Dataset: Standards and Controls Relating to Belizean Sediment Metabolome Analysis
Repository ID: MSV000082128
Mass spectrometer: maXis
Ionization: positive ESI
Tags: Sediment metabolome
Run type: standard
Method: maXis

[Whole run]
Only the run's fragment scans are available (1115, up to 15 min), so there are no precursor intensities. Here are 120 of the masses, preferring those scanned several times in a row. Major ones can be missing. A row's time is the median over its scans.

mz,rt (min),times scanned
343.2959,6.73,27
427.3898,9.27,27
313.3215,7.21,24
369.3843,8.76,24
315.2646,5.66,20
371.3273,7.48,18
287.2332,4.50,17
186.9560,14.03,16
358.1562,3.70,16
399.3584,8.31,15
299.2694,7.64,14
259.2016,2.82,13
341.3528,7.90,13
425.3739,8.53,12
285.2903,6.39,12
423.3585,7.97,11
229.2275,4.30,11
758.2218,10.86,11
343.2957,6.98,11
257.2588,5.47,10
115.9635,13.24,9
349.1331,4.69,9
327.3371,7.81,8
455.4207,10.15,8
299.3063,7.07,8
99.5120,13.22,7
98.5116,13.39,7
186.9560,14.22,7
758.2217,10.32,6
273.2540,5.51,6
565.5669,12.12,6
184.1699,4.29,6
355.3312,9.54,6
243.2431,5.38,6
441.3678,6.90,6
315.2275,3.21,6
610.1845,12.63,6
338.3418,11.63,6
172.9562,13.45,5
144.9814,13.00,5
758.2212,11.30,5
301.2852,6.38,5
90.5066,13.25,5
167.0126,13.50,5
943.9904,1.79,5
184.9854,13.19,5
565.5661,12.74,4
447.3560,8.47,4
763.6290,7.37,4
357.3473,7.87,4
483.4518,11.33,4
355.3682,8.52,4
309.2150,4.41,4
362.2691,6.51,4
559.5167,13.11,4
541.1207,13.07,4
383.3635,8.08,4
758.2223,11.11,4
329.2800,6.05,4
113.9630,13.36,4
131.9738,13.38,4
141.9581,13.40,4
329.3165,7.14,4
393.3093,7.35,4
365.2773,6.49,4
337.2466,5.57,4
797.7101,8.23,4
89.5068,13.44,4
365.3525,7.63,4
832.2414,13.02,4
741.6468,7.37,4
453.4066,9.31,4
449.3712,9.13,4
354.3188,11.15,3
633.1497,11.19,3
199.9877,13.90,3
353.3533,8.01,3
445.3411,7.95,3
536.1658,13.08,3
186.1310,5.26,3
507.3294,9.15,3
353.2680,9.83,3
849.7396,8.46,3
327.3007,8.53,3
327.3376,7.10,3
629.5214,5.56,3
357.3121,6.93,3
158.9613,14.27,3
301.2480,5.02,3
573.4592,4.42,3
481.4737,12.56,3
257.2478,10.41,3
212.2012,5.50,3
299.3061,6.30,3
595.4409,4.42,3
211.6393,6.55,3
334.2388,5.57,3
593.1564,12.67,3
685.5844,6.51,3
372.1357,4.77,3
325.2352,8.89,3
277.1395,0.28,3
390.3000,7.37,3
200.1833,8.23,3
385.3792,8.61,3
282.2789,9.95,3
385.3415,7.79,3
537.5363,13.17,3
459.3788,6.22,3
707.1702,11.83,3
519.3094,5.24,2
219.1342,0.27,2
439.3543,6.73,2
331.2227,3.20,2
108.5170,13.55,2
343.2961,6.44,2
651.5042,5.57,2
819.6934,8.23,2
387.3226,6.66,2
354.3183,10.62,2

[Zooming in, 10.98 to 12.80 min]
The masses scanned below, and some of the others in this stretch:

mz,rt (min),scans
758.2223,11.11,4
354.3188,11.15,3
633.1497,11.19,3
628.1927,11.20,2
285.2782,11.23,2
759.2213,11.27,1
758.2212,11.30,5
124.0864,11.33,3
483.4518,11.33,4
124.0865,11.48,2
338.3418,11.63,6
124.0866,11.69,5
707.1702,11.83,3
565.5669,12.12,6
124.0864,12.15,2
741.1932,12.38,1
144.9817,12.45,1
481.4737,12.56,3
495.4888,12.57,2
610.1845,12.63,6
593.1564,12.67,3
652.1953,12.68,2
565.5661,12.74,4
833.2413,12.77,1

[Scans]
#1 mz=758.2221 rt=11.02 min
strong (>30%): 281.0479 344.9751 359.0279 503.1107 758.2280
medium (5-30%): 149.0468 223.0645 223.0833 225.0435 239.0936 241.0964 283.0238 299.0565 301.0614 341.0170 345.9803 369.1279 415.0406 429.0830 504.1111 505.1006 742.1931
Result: Likely siloxane background ion. This scan alone may not settle the call.

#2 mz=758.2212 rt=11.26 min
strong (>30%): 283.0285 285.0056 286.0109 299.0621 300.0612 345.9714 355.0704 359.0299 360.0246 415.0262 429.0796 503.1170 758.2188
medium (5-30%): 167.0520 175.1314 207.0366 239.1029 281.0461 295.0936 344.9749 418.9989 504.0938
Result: Likely siloxane background ion. This scan alone may not settle the call.

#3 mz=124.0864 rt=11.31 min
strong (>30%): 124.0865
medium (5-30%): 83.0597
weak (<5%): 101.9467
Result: The ion is C6H10N3+. This scan alone may not settle the call.
Fragment ions: 83.0597 = C4H7N2+ | 124.0865 = precursor

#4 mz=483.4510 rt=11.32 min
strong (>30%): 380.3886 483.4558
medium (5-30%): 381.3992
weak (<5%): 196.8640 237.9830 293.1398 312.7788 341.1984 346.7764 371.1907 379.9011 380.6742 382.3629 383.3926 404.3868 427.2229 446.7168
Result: Tentative composition C29H59N2O3+.

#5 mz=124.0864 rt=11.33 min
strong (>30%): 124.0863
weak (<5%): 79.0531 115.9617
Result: C6H10N3+; most likely C6H9N3 as [M+H]+. No structure assigned.

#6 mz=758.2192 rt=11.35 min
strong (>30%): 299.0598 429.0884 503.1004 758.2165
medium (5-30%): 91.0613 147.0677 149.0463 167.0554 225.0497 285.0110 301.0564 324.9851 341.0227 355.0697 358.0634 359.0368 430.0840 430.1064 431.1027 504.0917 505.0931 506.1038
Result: Likely siloxane background ion. This scan alone may not settle the call.

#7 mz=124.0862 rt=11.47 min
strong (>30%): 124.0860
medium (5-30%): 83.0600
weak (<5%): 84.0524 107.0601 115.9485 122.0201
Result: The ion is C6H10N3+.
Fragment ions: 83.0600 = C4H7N2+ | 107.0601 = C6H7N2+ | 124.0860 = precursor

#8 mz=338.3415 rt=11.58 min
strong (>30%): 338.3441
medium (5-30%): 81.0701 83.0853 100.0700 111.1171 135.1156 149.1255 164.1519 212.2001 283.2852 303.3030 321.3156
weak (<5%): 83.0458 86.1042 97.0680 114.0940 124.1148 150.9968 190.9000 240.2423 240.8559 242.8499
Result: Neutral losses: H2O + NH3 to 303.3030.

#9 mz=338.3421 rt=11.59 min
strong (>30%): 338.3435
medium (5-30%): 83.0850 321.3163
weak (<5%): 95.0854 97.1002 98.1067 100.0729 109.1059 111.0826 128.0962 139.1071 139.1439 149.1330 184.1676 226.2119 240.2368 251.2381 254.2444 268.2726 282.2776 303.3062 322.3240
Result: No confident match or formula.

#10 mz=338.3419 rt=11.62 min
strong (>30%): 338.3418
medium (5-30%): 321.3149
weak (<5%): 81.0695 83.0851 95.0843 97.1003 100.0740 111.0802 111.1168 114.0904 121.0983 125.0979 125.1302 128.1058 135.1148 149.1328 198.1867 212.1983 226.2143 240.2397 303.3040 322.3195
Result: Neutral losses: NH3 to 321.3149, H2O + NH3 to 303.3040.

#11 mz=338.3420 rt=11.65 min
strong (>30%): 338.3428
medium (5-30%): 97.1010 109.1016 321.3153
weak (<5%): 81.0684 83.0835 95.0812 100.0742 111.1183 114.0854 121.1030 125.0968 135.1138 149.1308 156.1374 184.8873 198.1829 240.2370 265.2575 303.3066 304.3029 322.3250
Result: Unknown.

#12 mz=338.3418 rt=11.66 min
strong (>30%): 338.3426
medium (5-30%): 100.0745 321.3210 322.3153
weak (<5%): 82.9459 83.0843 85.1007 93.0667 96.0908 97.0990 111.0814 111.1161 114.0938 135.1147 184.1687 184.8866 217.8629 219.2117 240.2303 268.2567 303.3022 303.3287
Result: Neutral losses: H2O + NH3 to 303.3022.

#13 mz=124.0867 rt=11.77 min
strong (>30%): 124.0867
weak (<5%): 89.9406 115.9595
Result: The ion is C6H10N3+. This scan alone may not settle the call.

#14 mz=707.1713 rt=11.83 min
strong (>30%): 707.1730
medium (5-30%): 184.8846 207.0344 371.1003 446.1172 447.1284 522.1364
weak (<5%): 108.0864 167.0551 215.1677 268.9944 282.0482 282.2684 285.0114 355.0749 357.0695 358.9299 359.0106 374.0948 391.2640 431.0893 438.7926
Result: Tentative formulas, best first: C22H35N4O22+ 0.11.

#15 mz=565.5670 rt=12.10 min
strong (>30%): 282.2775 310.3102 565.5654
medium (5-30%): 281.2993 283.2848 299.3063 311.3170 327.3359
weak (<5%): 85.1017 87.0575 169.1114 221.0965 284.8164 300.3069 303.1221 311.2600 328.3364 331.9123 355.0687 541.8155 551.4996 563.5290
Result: The ion is C36H73N2O2+. Likely class: Fatty Acyls. This scan alone may not settle the call.
Fragment ions: 282.2775 = C18H36NO+ | 327.3359 = C20H43N2O+ | 565.5654 = precursor

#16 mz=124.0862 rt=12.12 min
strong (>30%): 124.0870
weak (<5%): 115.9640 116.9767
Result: Tentative composition C6H10N3+. This scan alone may not settle the call.

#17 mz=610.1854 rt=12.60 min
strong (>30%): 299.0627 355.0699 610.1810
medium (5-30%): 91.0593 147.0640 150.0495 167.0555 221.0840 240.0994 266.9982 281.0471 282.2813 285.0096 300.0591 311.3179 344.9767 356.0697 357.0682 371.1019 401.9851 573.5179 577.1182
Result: Likely siloxane background ion. This scan alone may not settle the call.

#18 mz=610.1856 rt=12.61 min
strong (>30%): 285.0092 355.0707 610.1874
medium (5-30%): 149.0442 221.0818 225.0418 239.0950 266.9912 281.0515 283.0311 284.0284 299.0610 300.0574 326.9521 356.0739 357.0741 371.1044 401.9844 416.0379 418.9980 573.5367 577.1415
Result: Likely siloxane background ion. This scan alone may not settle the call.

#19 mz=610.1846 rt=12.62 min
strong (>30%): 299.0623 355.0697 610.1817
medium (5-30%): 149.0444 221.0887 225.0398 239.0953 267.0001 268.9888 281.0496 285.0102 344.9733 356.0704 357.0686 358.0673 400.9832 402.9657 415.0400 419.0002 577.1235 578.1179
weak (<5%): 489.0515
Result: Likely siloxane background ion.

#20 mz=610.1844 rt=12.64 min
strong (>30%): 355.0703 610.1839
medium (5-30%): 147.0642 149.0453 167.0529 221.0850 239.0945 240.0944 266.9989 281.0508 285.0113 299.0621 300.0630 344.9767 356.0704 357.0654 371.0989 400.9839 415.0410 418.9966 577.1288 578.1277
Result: Likely siloxane background ion.

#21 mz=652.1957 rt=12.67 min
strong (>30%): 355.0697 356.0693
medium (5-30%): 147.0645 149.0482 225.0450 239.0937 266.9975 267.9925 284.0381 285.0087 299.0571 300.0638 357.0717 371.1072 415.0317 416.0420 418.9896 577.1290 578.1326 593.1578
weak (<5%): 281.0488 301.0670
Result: Likely siloxane background ion.

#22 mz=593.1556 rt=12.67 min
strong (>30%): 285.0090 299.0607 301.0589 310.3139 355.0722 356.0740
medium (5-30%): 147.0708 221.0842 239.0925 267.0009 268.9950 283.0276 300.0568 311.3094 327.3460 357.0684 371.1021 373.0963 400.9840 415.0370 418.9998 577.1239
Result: Likely siloxane background ion. This scan alone may not settle the call.

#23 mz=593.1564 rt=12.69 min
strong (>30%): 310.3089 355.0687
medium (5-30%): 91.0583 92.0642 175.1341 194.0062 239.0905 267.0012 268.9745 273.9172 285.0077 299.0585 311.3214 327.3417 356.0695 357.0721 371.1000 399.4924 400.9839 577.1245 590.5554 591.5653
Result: Likely siloxane background ion. This scan alone may not settle the call.

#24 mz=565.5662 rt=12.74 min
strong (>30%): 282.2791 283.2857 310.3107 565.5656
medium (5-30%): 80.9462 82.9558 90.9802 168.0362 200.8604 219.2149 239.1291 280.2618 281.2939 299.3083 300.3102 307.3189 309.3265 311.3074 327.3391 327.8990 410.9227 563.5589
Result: Tentative composition C36H73N2O2+.

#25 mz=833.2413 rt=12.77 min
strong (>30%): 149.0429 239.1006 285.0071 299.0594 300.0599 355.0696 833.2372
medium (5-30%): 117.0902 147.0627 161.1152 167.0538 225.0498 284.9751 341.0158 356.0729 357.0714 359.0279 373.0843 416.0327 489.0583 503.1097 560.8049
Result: Not annotated.

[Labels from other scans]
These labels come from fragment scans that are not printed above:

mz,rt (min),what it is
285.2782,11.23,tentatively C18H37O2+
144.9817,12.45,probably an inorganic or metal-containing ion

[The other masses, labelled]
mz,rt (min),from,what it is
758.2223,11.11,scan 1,probably a siloxane background ion
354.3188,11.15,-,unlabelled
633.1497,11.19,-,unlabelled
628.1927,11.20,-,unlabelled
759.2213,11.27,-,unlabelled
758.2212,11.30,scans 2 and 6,probably a siloxane background ion
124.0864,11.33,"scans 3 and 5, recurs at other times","probably C6H9N3 [M+H]+ (perhaps background, or a peak's tail)"
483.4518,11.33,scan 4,tentatively C29H59N2O3+
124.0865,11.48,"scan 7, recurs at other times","C6H10N3+ (perhaps background, or a peak's tail)"
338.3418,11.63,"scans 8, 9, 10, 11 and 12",unlabelled
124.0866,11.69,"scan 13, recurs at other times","probably C6H10N3+ (perhaps background, or a peak's tail)"
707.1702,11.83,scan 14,unlabelled
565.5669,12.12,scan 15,probably C36H73N2O2+
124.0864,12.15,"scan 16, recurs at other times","tentatively C6H10N3+ (perhaps background, or a peak's tail)"
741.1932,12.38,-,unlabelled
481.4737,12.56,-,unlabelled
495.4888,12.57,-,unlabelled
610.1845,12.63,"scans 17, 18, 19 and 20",probably a siloxane background ion
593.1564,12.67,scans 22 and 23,probably a siloxane background ion
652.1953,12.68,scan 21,probably a siloxane background ion
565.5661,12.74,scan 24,tentatively C36H73N2O2+
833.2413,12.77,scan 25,unlabelled